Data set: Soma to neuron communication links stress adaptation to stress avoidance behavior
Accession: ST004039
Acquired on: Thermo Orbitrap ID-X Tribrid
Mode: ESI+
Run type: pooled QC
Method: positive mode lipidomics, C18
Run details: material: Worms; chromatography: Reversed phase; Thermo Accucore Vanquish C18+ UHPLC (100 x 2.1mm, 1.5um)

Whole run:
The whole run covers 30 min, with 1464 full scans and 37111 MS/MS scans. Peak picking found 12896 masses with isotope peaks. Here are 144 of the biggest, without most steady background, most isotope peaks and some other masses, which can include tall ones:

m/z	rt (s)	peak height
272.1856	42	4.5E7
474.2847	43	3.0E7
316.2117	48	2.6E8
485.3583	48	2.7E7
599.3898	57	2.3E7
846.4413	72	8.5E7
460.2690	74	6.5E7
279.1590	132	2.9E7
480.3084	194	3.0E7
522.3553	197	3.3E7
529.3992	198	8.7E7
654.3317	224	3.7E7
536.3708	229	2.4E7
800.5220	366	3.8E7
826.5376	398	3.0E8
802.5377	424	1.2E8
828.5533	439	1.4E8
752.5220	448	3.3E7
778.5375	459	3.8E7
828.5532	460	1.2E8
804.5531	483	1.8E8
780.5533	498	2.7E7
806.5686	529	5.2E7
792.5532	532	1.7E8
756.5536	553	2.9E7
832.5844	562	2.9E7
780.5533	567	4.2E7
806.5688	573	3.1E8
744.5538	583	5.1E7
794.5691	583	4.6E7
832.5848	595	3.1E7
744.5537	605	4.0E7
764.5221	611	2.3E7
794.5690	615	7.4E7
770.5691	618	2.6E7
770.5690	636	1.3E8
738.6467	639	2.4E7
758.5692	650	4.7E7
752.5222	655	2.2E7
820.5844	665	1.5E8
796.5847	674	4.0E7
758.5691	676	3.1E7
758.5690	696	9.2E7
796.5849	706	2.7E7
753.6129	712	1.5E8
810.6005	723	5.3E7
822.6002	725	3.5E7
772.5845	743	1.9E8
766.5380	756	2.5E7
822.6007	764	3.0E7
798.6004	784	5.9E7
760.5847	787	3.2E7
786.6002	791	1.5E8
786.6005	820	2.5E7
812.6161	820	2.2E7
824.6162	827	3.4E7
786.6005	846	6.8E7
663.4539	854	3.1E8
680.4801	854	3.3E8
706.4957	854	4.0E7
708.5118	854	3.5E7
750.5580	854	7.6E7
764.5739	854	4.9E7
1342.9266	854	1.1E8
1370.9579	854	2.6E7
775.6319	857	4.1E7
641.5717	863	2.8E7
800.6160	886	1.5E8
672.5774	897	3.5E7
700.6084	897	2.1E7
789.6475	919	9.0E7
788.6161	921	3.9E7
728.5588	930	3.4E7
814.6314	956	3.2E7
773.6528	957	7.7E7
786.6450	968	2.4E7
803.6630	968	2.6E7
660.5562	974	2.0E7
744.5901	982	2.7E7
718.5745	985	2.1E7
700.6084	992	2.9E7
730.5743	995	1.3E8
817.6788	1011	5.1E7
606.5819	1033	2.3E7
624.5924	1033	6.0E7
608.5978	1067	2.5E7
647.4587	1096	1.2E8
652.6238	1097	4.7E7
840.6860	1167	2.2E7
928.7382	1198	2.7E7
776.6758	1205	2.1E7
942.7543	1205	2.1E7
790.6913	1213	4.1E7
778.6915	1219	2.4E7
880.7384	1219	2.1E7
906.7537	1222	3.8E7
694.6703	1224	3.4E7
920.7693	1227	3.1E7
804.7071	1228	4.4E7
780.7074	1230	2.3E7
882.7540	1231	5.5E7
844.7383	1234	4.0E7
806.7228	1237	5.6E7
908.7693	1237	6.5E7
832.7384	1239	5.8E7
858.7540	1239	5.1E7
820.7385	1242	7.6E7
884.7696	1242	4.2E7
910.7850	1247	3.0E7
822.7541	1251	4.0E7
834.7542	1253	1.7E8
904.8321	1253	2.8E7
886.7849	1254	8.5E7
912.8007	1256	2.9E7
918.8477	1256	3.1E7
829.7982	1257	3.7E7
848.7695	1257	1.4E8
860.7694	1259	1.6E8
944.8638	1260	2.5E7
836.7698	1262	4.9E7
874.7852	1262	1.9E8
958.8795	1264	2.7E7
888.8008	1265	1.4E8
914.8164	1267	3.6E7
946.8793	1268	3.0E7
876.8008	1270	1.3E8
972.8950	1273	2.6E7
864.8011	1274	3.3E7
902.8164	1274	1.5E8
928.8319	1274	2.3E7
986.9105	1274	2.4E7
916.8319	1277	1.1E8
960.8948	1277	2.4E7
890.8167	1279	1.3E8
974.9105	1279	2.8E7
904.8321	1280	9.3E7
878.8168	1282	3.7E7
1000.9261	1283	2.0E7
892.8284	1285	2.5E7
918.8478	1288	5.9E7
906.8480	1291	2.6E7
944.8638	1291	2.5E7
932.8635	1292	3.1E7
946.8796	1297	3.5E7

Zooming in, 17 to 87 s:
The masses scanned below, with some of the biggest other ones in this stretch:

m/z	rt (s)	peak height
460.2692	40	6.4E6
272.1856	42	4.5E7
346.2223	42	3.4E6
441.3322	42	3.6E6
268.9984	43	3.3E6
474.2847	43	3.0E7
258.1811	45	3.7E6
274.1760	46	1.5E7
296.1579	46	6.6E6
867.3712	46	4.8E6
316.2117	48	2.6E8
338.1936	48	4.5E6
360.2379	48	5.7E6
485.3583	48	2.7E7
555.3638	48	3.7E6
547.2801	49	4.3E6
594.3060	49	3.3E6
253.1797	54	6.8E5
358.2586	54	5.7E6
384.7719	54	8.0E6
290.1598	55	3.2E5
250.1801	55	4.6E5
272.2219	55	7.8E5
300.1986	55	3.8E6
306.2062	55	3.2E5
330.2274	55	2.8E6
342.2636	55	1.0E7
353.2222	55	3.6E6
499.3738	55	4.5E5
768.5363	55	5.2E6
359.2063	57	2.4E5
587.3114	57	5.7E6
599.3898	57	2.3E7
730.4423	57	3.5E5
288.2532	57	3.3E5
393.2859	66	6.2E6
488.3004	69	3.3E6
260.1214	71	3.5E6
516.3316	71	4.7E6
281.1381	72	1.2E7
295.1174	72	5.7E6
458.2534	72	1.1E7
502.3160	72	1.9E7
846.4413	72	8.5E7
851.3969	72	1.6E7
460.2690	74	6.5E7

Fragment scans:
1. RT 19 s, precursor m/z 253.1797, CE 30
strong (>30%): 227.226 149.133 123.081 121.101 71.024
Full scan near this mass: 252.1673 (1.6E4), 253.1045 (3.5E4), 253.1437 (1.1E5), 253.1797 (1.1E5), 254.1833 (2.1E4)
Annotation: Ion formula C15H25O3+; adduct and structure open. Estimated probability 0.97.
Chance of each structure for C15H24O3 [M+H]+:
Thomimarine A, CC1=CC(=O)CC2(C)CCC(C(C)(O)CO)CC12 (0.09)
C=C(C)C(=O)OCCC1(O)CC2CCCC(C2)C1 (0.03)
none of these (0.88)
Assigned peaks:
m/z 149.133 C11H17+ (loss of C4H8O3)
m/z 123.081 C8H11O+ (loss of C7H14O2)
m/z 121.101 C9H13+ (loss of C6H12O3)

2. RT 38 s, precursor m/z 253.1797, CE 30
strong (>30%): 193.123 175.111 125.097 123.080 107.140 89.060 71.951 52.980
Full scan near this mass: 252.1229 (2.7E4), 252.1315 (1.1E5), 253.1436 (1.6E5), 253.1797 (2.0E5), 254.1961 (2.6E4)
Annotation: Ion formula probably C15H25O3+. Estimated probability 0.76. The spectrum may be mixed.
Assigned peaks:
m/z 193.123 C12H17O2+ (loss of C3H8O)
m/z 175.111 C12H15O+
m/z 123.080 C8H11O+ (loss of C7H14O2)

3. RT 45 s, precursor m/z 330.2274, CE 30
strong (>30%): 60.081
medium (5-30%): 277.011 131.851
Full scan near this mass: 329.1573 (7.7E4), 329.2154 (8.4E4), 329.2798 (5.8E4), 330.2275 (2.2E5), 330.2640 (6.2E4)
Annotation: Ion formula C17H32NO5+; adduct and structure open. Estimated probability 0.94.
Assigned peaks:
m/z 60.081 C3H10N+

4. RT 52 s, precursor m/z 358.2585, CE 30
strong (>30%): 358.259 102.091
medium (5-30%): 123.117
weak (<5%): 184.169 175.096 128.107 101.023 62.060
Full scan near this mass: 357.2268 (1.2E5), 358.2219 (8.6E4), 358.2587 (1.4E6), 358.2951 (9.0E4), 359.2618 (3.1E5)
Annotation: Ion formula probably C19H36NO5+. Estimated probability 0.61.
Assigned peaks:
m/z 358.259 precursor
m/z 184.169 C11H22NO+ (loss of C8H14O4)
m/z 128.107 C7H14NO+
m/z 123.117 C9H15+
m/z 102.091 C5H12NO+
m/z 62.060 C2H8NO+

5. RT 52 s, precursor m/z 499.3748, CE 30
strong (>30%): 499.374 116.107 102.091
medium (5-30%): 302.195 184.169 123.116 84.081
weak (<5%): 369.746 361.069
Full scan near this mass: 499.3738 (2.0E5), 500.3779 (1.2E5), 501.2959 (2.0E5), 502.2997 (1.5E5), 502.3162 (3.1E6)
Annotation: Ion C27H51N2O6+, likely [M+H]+ of C27H50N2O6; structure open. Estimated probability 0.96.
Assigned peaks:
m/z 499.374 precursor
m/z 302.195 C15H28NO5+ (loss of C12H23NO)
m/z 184.169 C11H22NO+
m/z 123.116 C9H15+
m/z 116.107 C6H14NO+
m/z 102.091 C5H12NO+
m/z 84.081 C5H10N+

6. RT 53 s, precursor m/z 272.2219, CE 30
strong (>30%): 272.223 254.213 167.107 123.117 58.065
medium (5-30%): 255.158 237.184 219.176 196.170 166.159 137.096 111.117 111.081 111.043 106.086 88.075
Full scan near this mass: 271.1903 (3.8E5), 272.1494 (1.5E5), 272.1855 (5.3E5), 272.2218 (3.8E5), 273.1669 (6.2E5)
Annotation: Ion formula C15H30NO3+; adduct and structure open. Estimated probability 0.99.
Assigned peaks:
m/z 272.223 precursor
m/z 237.184 C15H25O2+ (loss of H2O + NH3)
m/z 166.159 C11H20N+ (loss of C4H10O3)
m/z 137.096 C9H13O+
m/z 123.117 C9H15+ (loss of C6H15NO3)
m/z 111.117 C8H15+ (loss of C7H15NO3)
m/z 111.081 C7H11O+ (loss of C8H19NO2)
m/z 111.043 C6H7O2+
m/z 106.086 C4H12NO2+ (loss of C11H18O)
m/z 88.075 C4H10NO+ (loss of C11H20O2)
m/z 58.065 C3H8N+

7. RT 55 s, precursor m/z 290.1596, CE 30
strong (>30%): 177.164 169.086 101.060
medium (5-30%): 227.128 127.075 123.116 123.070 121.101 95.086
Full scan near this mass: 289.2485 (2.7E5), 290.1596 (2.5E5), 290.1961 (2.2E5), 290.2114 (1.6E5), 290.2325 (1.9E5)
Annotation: Ion C13H24NO6+, likely [M+NH4]+ of C13H20O6; structure open. This scan alone may not settle the call. Estimated probability 0.79. The spectrum may be mixed.
Assigned peaks:
m/z 227.128 C12H19O4+ (loss of CH5NO2)
m/z 169.086 C9H13O3+ (loss of C4H11NO3)
m/z 127.075 C7H11O2+ (loss of C6H13NO4)
m/z 123.116 C9H15+ (loss of C4H9NO6)
m/z 121.101 C9H13+ (loss of C4H11NO6)
m/z 101.060 C5H9O2+ (loss of C8H15NO4)
m/z 95.086 C7H11+ (loss of C6H13NO6)

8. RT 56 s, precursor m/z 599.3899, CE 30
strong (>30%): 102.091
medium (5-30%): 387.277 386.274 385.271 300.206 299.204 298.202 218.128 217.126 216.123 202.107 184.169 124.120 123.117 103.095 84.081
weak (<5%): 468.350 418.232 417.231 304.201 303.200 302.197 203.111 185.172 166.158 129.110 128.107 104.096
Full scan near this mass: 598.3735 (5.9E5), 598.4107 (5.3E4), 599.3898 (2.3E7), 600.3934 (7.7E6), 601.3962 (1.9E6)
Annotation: Small ions: 123.117 C9H15+, 102.091 C5H12NO+, 84.081 C5H10N+.

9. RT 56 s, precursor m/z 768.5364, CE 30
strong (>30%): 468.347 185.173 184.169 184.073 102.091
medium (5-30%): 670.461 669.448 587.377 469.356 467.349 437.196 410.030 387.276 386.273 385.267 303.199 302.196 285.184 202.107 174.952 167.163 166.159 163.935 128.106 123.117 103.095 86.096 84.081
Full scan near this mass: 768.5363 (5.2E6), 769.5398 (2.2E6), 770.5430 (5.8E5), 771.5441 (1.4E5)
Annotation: Small ions: 166.159 C11H20N+, 123.117 C9H15+, 102.091 C5H12NO+, 86.096 C5H12N+, 84.081 C5H10N+. Often a marker: 84.081 (lysine or pipecolate immonium); isomers are possible.

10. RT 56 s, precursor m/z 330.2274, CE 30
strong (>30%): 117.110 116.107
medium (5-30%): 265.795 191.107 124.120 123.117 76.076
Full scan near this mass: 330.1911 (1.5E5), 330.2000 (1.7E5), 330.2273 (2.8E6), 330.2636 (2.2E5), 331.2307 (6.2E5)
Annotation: Ion formula probably C17H32NO5+. Estimated probability 0.84.
Assigned peaks:
m/z 123.117 C9H15+
m/z 116.107 C6H14NO+
m/z 76.076 C3H10NO+

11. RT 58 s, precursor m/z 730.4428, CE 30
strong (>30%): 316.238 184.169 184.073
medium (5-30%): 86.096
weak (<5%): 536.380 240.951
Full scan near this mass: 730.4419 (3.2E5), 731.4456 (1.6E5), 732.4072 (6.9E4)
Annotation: The ion is best explained as C41H65NO8P+.
Assigned peaks:
m/z 184.169 C11H22NO+
m/z 184.073 C5H15NO4P+
m/z 86.096 C5H12N+

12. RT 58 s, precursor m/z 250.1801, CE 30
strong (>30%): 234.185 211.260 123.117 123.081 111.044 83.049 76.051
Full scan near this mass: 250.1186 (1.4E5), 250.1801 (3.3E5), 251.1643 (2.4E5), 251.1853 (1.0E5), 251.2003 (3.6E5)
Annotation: Ion formula C15H24NO2+; adduct and structure open. Estimated probability 0.95.
Assigned peaks:
m/z 123.117 C9H15+ (loss of C6H9NO2)
m/z 123.081 C8H11O+ (loss of C7H13NO)
m/z 111.044 C6H7O2+ (loss of C9H17N)
m/z 83.049 C5H7O+ (loss of C10H17NO)

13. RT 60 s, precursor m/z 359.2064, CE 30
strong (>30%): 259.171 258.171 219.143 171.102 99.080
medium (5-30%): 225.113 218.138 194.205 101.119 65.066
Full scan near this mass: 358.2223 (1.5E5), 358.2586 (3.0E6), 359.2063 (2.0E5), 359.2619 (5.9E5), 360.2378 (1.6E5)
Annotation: Ion formula probably C18H31O7+. This ion alone may not settle the call. The spectrum may be mixed.

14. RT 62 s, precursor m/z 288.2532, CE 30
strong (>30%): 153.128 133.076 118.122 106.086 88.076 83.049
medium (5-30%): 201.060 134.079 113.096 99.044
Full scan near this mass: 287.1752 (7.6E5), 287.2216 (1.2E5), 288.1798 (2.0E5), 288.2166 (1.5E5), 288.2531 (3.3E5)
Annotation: Ion formula C16H34NO3+; adduct and structure open. Estimated probability 0.93.
Assigned peaks:
m/z 153.128 C10H17O+
m/z 113.096 C7H13O+ (loss of C9H21NO2)
m/z 99.044 C5H7O2+
m/z 83.049 C5H7O+

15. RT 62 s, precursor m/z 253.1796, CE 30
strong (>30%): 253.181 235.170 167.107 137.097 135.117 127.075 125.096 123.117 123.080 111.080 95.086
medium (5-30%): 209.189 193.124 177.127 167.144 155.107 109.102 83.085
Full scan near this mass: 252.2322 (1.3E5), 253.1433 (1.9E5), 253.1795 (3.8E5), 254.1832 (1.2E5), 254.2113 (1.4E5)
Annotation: Neutral losses: CO2 to 209.189. Small ions: 167.107 C10H15O2+, 135.117 C10H15+, 127.075 C7H11O2+, 125.096 C8H13O+, 123.117 C9H15+, 123.080 C8H11O+, 111.080 C7H11O+, 83.085 C6H11+.

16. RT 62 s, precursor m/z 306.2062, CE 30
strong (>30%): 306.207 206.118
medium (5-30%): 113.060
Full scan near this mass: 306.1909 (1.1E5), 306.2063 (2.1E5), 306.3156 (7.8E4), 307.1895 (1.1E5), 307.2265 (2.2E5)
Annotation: Ion formula probably C18H28NO3+. This scan alone may not settle the call.

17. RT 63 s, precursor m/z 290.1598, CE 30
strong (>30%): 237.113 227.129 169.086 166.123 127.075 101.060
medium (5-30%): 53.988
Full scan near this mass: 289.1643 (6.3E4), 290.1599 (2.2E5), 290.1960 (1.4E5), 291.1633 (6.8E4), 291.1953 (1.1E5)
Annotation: Ion formula C13H24NO6+; adduct and structure open. Estimated probability 0.95.
Assigned peaks:
m/z 169.086 C9H13O3+ (loss of C4H11NO3)
m/z 166.123 C10H16NO+ (loss of C3H8O5)
m/z 127.075 C7H11O2+ (loss of C6H13NO4)
m/z 101.060 C5H9O2+ (loss of C8H15NO4)

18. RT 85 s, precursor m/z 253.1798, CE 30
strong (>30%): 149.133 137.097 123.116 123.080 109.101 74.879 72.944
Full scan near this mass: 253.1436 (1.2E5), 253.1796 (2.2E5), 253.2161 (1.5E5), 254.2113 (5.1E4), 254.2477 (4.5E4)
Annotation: Ion formula C15H25O3+; adduct and structure open. Estimated probability 0.93.
Chance of each structure for C15H24O3 [M+H]+:
[(5E)-6,10-dimethyl-2-oxoundeca-5,9-dien-3-yl] acetate, CC(=O)OC(CC=C(C)CCC=C(C)C)C(C)=O (0.16)
1-(2,6,6-trimethyl-3-oxocyclohexen-1-yl)butan-2-yl acetate, CCC(CC1=C(C)C(=O)CCC1(C)C)OC(C)=O (0.07)
none of these (0.77)
Assigned peaks:
m/z 149.133 C11H17+ (loss of C4H8O3)
m/z 137.097 C9H13O+ (loss of C6H12O2)
m/z 123.116 C9H15+ (loss of C6H10O3)
m/z 123.080 C8H11O+ (loss of C7H14O2)
m/z 109.101 C8H13+ (loss of C7H12O3)

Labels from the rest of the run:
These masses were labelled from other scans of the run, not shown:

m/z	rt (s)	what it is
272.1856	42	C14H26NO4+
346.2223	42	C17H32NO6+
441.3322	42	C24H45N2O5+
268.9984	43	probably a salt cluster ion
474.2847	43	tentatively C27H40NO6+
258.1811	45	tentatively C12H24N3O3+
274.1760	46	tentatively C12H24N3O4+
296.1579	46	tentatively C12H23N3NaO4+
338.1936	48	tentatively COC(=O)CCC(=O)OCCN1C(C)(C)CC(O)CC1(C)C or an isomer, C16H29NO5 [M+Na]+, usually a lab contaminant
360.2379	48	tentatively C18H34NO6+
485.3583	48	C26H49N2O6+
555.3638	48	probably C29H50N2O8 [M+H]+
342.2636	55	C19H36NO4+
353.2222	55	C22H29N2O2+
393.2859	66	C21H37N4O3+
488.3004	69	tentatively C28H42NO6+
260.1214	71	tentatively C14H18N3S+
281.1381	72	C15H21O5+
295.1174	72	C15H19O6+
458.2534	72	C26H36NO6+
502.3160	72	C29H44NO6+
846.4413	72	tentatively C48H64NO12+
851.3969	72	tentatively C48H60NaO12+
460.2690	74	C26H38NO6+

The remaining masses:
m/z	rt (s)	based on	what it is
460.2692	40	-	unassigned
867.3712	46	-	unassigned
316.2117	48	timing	probably [M+H]+ of the molecule that gives 338.1936 (tentatively COC(=O)CCC(=O)OCCN1C(C)(C)CC(O)CC1(C)C or an isomer), usually a lab contaminant
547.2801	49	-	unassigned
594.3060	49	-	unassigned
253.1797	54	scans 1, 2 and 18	C15H25O3+
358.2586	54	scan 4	tentatively C19H36NO5+
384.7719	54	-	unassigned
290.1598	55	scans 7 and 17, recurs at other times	probably C13H20O6 [M+NH4]+ (the spectrum may be mixed) (perhaps background, or a peak's tail)
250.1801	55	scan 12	C15H24NO2+
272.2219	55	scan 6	C15H30NO3+
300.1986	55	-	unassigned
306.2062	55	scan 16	tentatively C18H28NO3+
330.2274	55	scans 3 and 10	C17H32NO5+
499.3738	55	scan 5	probably C27H50N2O6 [M+H]+
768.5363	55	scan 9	unassigned
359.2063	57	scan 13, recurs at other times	tentatively C18H31O7+ (the spectrum may be mixed) (perhaps background, or a peak's tail)
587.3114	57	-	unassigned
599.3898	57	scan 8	unassigned
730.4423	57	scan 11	C41H65NO8P+
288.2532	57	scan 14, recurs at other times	C16H34NO3+ (perhaps background, or a peak's tail)
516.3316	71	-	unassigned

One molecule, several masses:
- At 48 s, 2 masses probably come from one molecule, tentatively COC(=O)CCC(=O)OCCN1C(C)(C)CC(O)CC1(C)C or an isomer (C16H29NO5), usually a lab contaminant: 338.1936 [M+Na]+ and 316.2117 [M+H]+.